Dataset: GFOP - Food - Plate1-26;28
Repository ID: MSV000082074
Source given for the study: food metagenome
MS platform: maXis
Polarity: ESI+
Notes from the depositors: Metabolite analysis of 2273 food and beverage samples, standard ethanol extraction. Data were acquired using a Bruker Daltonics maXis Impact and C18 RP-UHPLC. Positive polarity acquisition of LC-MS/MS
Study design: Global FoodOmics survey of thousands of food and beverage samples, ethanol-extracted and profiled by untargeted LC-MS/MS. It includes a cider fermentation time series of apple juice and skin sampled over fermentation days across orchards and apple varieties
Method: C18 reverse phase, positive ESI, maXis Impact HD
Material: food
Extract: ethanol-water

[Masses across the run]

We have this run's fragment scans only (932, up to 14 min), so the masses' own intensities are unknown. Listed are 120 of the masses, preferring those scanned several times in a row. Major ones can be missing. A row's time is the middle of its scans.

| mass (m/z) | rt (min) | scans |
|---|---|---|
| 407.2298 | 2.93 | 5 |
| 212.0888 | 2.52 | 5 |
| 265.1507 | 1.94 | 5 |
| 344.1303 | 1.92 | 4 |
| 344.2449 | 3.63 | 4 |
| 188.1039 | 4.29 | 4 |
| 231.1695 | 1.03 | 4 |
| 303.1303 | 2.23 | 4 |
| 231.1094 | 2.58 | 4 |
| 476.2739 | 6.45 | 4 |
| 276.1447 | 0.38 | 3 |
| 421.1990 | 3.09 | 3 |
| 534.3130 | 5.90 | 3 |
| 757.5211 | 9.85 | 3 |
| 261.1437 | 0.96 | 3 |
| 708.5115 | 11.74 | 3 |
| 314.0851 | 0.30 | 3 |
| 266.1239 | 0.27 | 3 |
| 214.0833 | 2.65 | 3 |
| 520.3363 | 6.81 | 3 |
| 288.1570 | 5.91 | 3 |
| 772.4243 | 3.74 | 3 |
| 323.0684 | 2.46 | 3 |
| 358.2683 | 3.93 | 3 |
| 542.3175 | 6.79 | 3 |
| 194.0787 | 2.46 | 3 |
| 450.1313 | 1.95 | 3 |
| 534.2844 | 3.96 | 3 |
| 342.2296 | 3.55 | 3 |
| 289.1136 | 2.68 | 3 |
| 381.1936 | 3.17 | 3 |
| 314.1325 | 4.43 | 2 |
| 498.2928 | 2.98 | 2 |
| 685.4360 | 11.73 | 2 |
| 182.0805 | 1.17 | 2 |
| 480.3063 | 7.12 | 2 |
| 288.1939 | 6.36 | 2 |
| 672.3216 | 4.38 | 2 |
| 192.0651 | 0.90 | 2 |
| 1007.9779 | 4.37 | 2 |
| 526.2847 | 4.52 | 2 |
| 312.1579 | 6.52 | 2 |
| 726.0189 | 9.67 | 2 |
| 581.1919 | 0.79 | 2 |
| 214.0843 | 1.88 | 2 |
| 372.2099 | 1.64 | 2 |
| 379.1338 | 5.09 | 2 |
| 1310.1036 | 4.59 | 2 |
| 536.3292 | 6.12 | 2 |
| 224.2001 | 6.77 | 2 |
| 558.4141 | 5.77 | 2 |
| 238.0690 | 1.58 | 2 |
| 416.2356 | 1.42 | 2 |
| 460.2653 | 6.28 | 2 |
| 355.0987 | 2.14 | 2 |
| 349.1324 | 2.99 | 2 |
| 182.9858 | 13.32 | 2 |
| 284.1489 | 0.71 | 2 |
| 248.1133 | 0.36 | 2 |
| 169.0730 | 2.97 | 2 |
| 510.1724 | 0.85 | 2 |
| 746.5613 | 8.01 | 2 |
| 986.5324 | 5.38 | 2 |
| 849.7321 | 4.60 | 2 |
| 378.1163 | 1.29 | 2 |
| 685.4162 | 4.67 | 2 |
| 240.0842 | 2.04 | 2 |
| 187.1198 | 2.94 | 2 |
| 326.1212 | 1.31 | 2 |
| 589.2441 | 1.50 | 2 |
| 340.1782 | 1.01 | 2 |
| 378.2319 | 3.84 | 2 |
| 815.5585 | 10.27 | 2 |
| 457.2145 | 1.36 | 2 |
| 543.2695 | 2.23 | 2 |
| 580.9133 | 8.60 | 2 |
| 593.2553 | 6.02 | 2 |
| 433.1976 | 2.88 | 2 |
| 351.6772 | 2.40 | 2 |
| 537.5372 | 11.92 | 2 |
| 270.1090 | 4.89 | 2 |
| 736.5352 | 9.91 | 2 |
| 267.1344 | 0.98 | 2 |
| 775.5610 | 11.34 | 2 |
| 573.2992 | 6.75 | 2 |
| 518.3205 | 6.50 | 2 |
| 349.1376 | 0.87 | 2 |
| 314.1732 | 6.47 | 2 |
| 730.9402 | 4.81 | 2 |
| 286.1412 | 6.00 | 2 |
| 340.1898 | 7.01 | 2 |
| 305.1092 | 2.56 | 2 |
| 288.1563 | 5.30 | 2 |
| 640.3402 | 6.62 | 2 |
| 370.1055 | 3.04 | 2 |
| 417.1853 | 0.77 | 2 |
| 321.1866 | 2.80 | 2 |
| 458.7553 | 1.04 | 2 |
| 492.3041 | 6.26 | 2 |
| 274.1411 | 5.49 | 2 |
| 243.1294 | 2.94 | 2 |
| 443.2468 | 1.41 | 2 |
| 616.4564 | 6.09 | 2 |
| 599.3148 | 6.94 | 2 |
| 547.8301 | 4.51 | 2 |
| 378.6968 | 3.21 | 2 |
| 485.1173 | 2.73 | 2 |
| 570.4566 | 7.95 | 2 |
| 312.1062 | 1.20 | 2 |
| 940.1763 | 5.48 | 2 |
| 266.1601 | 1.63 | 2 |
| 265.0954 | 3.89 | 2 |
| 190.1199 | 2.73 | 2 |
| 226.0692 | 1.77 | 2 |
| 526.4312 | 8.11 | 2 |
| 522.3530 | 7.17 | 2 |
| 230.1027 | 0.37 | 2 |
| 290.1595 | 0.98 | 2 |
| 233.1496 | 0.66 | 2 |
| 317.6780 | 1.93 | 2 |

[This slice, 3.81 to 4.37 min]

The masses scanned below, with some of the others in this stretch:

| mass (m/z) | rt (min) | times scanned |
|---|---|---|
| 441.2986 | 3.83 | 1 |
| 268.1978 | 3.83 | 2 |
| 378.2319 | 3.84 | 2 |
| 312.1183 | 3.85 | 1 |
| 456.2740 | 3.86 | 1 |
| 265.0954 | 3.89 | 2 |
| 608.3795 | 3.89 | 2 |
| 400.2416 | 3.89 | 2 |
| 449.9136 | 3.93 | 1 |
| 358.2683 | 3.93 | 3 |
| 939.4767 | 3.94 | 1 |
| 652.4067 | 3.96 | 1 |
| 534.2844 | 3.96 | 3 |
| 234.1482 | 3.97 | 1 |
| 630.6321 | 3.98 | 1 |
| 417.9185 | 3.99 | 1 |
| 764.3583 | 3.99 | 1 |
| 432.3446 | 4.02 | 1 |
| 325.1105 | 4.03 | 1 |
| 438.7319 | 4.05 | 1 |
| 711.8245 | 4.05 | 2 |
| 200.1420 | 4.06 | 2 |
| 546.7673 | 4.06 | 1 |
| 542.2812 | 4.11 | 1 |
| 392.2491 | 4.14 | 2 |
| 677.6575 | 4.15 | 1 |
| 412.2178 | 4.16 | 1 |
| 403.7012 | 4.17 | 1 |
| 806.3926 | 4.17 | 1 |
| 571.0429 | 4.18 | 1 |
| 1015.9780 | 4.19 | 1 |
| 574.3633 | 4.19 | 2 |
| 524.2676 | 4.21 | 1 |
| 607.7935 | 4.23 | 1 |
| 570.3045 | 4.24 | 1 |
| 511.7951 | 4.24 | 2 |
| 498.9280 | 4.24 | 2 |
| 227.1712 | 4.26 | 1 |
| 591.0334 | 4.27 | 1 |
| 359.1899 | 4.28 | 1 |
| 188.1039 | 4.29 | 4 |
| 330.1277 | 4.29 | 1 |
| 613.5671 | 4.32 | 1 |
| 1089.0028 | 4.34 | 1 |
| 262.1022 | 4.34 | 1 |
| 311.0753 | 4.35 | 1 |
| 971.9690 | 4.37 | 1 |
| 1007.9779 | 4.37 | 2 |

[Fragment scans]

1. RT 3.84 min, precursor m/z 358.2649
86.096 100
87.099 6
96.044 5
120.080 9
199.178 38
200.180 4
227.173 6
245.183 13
Likely formula C18H35N3O4 ([M+H]+, ion C18H36N3O4+).
Structure candidates for C18H35N3O4 [M+H]+, most likely first:
Leu-leu-leu, CC(C)CC(N)C(=O)NC(CC(C)C)C(=O)NC(CC(C)C)C(=O)O: 0.15
Ile-Ile-Ile, CCC(C)C(N)C(=O)NC(C(=O)NC(C(=O)O)C(C)CC)C(C)CC: 0.04
not listed: 0.81
Peaks:
86.096 = C5H12N+
96.044 = C5H6NO+
120.080 = C8H10N+
227.173 = C12H23N2O2+
245.183 = C12H25N2O3+

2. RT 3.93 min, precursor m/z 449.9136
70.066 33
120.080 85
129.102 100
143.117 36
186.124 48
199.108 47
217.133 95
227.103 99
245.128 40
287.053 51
By mass alone: 70.066 C4H8N+. No confident formula. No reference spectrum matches.

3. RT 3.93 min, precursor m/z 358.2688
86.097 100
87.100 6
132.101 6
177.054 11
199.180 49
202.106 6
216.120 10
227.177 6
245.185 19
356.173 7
Likely formula C18H35N3O4 ([M+H]+, ion C18H36N3O4+). This scan alone may not settle the call.
Structure candidates for C18H35N3O4 [M+H]+, most likely first:
Leu-leu-leu, CC(C)CC(N)C(=O)NC(CC(C)C)C(=O)NC(CC(C)C)C(=O)O: 0.10
Leu-Leu-Ile, CCC(C)C(NC(=O)C(CC(C)C)NC(=O)C(N)CC(C)C)C(=O)O: 0.03
Ile-Ile-Ile, CCC(C)C(N)C(=O)NC(C(=O)NC(C(=O)O)C(C)CC)C(C)CC: 0.03
not listed: 0.84
Peaks:
86.097 = C5H12N+
132.101 = C6H14NO2+
177.054 = C10H9O3+
199.180 = C11H23N2O+
202.106 = C9H16NO4+
216.120 = C10H18NO4+
245.185 = C12H25N2O3+

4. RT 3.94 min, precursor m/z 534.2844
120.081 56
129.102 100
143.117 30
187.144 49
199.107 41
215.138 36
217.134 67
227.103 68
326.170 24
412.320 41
Tentative composition C26H40N5O7+. This ion alone may not settle the call.
Peaks:
120.081 = C8H10N+
129.102 = C6H13N2O+
143.117 = C7H15N2O+
187.144 = C9H19N2O2+
199.107 = C9H15N2O3+
215.138 = C10H19N2O3+
217.134 = C13H17N2O+
227.103 = C10H15N2O4+

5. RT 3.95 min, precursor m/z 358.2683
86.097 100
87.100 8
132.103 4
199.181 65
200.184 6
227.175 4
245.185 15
Likely formula C18H35N3O4 ([M+H]+, ion C18H36N3O4+).
Structure candidates for C18H35N3O4 [M+H]+, most likely first:
Leu-leu-leu, CC(C)CC(N)C(=O)NC(CC(C)C)C(=O)NC(CC(C)C)C(=O)O: 0.15
Ile-Ile-Ile, CCC(C)C(N)C(=O)NC(C(=O)NC(C(=O)O)C(C)CC)C(C)CC: 0.04
not listed: 0.81
Peaks:
86.097 = C5H12N+
132.103 = C6H14NO2+
199.181 = C11H23N2O+
227.175 = C12H23N2O2+
245.185 = C12H25N2O3+

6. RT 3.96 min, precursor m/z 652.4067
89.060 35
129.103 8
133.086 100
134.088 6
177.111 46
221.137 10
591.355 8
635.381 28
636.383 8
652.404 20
Likely HO-PEG14-OH, OCCOCCOCCOCCOCCOCCOCCOCCOCCOCCOCCOCCOCCOCCO (C28H58O15, [M+NH4]+).
Structure candidates for C28H58O15 [M+NH4]+, most likely first:
HO-PEG14-OH, OCCOCCOCCOCCOCCOCCOCCOCCOCCOCCOCCOCCOCCOCCO: 0.84
not listed: 0.16
Peaks:
89.060 = C4H9O2+ (piece *CCOCCO)
133.086 = C6H13O3+ (piece *CCOCCOCCO)
177.111 = C8H17O4+ (piece *CCOCCOCCOCCO)
221.137 = C10H21O5+ (piece *CCOCCOCCOCCOCCO)
591.355 = C26H55O14+ (piece *OCCOCCOCCOCCOCCOCCOCCOCCOCCOCCOCCOCCOCCO)
635.381 = C28H59O15+ (loss of NH3)
652.404 = precursor

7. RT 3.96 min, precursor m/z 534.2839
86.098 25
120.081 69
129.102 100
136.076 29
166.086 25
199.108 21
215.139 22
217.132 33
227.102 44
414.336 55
By mass alone: 86.098 C5H12N+. No confident formula. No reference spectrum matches.

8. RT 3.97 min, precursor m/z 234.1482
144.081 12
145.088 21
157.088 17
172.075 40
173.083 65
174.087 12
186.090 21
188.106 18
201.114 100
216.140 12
Ion formula C14H20NO2+; adduct and structure open.
Peaks:
144.081 = C10H10N+ (loss of C4H10O2)
172.075 = C11H10NO+
186.090 = C12H12NO+
188.106 = C12H14NO+ (loss of C2H6O)
216.140 = C14H18NO+ (loss of H2O)

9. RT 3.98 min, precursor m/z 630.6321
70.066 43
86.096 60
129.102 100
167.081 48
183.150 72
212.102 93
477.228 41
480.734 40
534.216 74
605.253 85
By mass alone: 86.096 C5H12N+, 70.066 C4H8N+. No confident formula. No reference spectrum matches.

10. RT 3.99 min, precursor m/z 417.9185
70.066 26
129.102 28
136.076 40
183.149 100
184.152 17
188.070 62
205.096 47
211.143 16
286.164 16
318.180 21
By mass alone: 70.066 C4H8N+. No confident formula. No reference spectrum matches.

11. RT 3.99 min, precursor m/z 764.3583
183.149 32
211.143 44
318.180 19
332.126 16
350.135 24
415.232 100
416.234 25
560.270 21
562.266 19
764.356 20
Tentative composition C35H54N7O10S+.
Structure candidates for C35H53N7O10S [M+H]+, most likely first:
CC(C)CC(NC(=O)C1CCCN1C(=O)C(CCS(C)=O)NC(=O)C(NC(=O)C(N)C(C)O)C(C)O)C(=O)NC(Cc1c[nH]c2ccccc12)C(=O)O (in silico): 0.11
CCC(C)C(NC(=O)C1CCCN1C(=O)C(CCS(C)=O)NC(=O)C(NC(=O)C(N)C(C)O)C(C)O)C(=O)NC(Cc1c[nH]c2ccccc12)C(=O)O (in silico): 0.04
not listed: 0.85
Peaks:
183.149 = C10H19N2O+
211.143 = C11H19N2O2+
764.356 = precursor

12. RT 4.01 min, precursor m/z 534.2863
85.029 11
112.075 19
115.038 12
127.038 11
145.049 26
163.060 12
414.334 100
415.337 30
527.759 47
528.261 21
Tentative composition C25H44NO11+. Some main peaks are unassigned, so the spectrum may be mixed.

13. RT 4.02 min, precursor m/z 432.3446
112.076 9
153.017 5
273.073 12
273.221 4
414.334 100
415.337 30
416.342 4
[M+H]+ of C27H45NO3; a weak lead is CC1CNC2C(C)C3C(CC4C5CCC6CC(O)CCC6(C)C5CCC43C)OC2(O)C1 or something close to it. Class: Steroids and steroid derivatives.
Structure candidates for C27H45NO3 [M+H]+, most likely first:
CC1CNC2C(C)C3C(CC4C5CCC6CC(O)CCC6(C)C5CCC43C)OC2(O)C1: 0.35
CC1CNC2(CC1O)OC1CC3C4CCC5CC(O)CCC5(C)C4CCC3(C)C1C2C: 0.06
Peimine, CC1CCC2N(C1)CC1C3CC4C(CC(O)C5CC(O)CCC54C)C3CCC1C2(C)O: 0.03
not listed: 0.56
Peaks:
112.076 = C6H10NO+
273.221 = C19H29O+
414.334 = C27H44NO2+ (loss of H2O)

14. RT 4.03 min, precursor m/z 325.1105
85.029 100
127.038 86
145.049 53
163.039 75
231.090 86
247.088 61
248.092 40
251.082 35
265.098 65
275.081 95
Tentative composition C12H21O10+.

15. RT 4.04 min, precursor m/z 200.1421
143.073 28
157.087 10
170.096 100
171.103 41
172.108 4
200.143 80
Tentative composition C14H18N+.
Structure candidates for C14H17N [M+H]+, most likely first:
6-butan-2-yl-2-methylquinoline, CCC(C)c1ccc2nc(C)ccc2c1: 0.13
2-butan-2-yl-4-methylquinoline, CCC(C)c1cc(C)c2ccccc2n1: 0.07
not listed: 0.80
Peaks:
170.096 = C12H12N+ (loss of C2H6)
200.143 = precursor

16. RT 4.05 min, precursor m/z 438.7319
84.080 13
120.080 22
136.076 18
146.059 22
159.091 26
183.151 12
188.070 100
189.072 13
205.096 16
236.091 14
By mass alone: 84.080 C5H10N+. No confident formula. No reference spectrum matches.

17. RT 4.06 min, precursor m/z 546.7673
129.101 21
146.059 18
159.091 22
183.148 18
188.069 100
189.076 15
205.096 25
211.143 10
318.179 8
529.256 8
No confident formula. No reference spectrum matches.

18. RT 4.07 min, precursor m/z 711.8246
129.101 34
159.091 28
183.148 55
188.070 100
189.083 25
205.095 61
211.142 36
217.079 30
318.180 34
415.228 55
No confident formula. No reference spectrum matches.

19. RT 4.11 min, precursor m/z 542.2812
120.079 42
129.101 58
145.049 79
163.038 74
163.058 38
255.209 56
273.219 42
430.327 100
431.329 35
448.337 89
No confident formula. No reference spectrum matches.

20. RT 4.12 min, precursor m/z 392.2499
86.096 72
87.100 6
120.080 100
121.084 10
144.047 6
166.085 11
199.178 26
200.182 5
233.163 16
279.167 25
Likely formula C21H33N3O4 ([M+H]+, ion C21H34N3O4+). This scan alone may not settle the call.
Peaks:
86.096 = C5H12N+
120.080 = C8H10N+
166.085 = C9H12NO2+
199.178 = C11H23N2O+
233.163 = C14H21N2O+
279.167 = C15H23N2O3+

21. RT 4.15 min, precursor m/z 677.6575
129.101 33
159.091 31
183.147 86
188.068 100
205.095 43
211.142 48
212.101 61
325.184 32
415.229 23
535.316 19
No confident formula. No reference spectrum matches.

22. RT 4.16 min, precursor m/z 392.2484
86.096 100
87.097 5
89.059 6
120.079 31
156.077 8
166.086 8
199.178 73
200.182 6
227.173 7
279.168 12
[M+H]+ of C21H33N3O4; a weak lead is Leu-Leu-Phe, CC(C)CC(N)C(=O)NC(CC(C)C)C(=O)NC(Cc1ccccc1)C(=O)O or something close to it. This scan alone may not settle the call.
Structure candidates for C21H33N3O4 [M+H]+, most likely first:
Leu-Leu-Phe, CC(C)CC(N)C(=O)NC(CC(C)C)C(=O)NC(Cc1ccccc1)C(=O)O: 0.17
Ile-Leu-Phe, CCC(C)C(N)C(=O)NC(CC(C)C)C(=O)NC(Cc1ccccc1)C(=O)O: 0.04
Leu-Ile-Phe, CCC(C)C(NC(=O)C(N)CC(C)C)C(=O)NC(Cc1ccccc1)C(=O)O: 0.04
Ile-Ile-Phe, CCC(C)C(N)C(=O)NC(C(=O)NC(Cc1ccccc1)C(=O)O)C(C)CC: 0.03
not listed: 0.72
Peaks:
86.096 = C5H12N+
120.079 = C8H10N+
156.077 = C6H10N3O2+
166.086 = C9H12NO2+
199.178 = C11H23N2O+
227.173 = C12H23N2O2+
279.168 = C15H23N2O3+

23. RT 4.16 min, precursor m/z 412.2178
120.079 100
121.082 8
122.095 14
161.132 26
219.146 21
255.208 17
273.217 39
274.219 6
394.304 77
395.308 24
Likely formula C23H29N3O4 ([M+H]+, ion C23H30N3O4+). This scan alone may not settle the call.
Structure candidates for C23H29N3O4 [M+H]+, most likely first:
Val-Phe-Phe, CC(C)C(N)C(=O)NC(Cc1ccccc1)C(=O)NC(Cc1ccccc1)C(=O)O: 0.20
Phe-Val-Phe, CC(C)C(NC(=O)C(N)Cc1ccccc1)C(=O)NC(Cc1ccccc1)C(=O)O: 0.07
not listed: 0.73
Peaks:
120.079 = C8H10N+
122.095 = C8H12N+
161.132 = C12H17+

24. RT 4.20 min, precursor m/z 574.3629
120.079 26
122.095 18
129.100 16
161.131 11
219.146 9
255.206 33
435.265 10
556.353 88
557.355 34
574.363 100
Neutral losses: H2O to 556.353. Candidate ion formulas, none certain: C35H48N3O4+, score 0.14. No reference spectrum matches.

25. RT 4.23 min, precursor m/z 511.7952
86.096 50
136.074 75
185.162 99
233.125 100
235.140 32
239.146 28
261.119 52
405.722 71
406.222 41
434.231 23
By mass alone: 86.096 C5H12N+. No confident formula. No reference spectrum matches.

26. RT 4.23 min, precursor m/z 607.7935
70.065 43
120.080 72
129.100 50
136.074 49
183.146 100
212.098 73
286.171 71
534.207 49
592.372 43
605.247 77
By mass alone: 70.065 C4H8N+. No confident formula. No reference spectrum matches.

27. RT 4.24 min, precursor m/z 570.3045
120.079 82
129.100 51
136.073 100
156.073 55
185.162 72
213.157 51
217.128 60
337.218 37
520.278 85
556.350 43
No confident formula. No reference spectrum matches.

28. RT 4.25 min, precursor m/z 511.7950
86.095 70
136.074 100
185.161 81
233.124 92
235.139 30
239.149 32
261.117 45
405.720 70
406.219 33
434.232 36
By mass alone: 86.095 C5H12N+. No confident formula. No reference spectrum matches.

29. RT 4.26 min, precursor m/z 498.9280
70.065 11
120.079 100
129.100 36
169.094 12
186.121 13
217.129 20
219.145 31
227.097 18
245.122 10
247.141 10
By mass alone: 70.065 C4H8N+. No confident formula. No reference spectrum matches.

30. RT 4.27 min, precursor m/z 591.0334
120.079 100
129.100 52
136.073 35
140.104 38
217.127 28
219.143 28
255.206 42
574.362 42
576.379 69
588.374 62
No confident formula. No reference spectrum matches.

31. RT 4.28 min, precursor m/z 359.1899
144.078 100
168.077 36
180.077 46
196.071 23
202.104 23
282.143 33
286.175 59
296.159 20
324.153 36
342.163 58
Neutral losses: NH3 to 342.163, H2O + NH3 to 324.153. Candidate ion formulas, none certain: C15H27N4O6+, score 0.55. Top candidate: [M+H]+ of C15H26N4O6. Assuming C15H27N4O6+: assigned product ions: 342.163 C15H24N3O6+, 324.153 C15H22N3O5+, 296.159 C14H22N3O4+, 286.175 C13H24N3O4+, 282.143 C13H20N3O4+, 196.071 C8H10N3O3+, 180.077 C8H10N3O2+, 168.077 C7H10N3O2+. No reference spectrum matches.

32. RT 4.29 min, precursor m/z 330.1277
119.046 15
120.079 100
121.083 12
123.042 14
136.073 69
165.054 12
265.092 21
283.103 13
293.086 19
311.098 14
Candidate ion formulas, none certain: C13H20N3O7+, score 0.10. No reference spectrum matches.

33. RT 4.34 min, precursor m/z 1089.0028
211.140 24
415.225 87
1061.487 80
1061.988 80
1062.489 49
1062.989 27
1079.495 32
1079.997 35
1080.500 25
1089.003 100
Neutral losses: HCN to 1061.988. No confident formula. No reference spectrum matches.

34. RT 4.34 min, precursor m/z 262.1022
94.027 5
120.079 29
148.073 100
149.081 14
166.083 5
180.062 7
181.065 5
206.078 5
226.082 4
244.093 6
Likely formula C12H17NO4 ([M+Na]+, ion C12H17NNaO4+). This ion alone may not settle the call.
Peaks:
120.079 = C6H11NNa+
148.073 = C7H11NNaO+
149.081 = C6H13O4+
166.083 = C7H13NNaO2+ (loss of C5H4O2)
180.062 = C7H11NNaO3+ (loss of C5H6O)
206.078 = C9H13NNaO3+ (loss of C3H4O)
244.093 = C12H15NNaO3+ (loss of H2O)

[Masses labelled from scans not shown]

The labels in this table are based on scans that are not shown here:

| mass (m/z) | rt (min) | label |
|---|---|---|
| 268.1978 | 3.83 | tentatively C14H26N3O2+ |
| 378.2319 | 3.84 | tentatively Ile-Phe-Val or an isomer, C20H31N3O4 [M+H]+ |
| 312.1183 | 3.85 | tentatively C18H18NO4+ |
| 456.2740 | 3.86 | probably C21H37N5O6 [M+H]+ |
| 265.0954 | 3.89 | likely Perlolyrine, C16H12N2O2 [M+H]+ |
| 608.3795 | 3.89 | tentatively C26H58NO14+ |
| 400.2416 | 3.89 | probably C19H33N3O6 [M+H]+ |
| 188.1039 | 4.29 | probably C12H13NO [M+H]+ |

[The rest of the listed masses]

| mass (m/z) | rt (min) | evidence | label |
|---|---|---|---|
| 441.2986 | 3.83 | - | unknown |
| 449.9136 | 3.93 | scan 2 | unknown |
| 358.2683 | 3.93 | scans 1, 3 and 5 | probably C18H35N3O4 [M+H]+ |
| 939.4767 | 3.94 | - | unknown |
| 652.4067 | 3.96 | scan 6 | likely HO-PEG14-OH, C28H58O15 [M+NH4]+, usually a lab contaminant |
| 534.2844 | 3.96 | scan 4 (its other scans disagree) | tentatively C26H40N5O7+ |
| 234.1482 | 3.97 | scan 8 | C14H20NO2+ |
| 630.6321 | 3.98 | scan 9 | unknown |
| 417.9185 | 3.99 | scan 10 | unknown |
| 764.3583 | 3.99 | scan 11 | tentatively C35H54N7O10S+ |
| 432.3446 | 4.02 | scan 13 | tentatively CC1CNC2C(C)C3C(CC4C5CCC6CC(O)CCC6(C)C5CCC43C)OC2(O)C1 or an isomer, C27H45NO3 [M+H]+ |
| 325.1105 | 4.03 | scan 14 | tentatively C12H21O10+ |
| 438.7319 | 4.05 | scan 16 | unknown |
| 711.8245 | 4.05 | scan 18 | unknown |
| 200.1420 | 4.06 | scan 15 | tentatively C14H18N+ |
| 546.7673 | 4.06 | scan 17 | unknown |
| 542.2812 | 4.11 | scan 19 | unknown |
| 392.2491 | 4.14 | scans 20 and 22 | tentatively Leu-Leu-Phe or an isomer, C21H33N3O4 [M+H]+ |
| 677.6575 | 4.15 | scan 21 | unknown |
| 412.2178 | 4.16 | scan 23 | probably C23H29N3O4 [M+H]+ |
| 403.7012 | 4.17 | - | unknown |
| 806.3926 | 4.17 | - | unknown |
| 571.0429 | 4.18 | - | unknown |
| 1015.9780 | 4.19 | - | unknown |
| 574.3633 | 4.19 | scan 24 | unknown |
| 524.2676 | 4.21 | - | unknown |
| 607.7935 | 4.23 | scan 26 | unknown |
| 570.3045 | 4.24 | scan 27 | unknown |
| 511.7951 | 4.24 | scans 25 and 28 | unknown |
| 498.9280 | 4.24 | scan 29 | unknown |
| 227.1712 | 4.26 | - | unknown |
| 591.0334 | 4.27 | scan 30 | unknown |
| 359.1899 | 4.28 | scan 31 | unknown |
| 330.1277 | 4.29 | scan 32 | unknown |
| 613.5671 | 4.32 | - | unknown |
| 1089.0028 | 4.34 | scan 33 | unknown |
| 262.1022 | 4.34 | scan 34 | probably C12H17NO4 [M+Na]+ |
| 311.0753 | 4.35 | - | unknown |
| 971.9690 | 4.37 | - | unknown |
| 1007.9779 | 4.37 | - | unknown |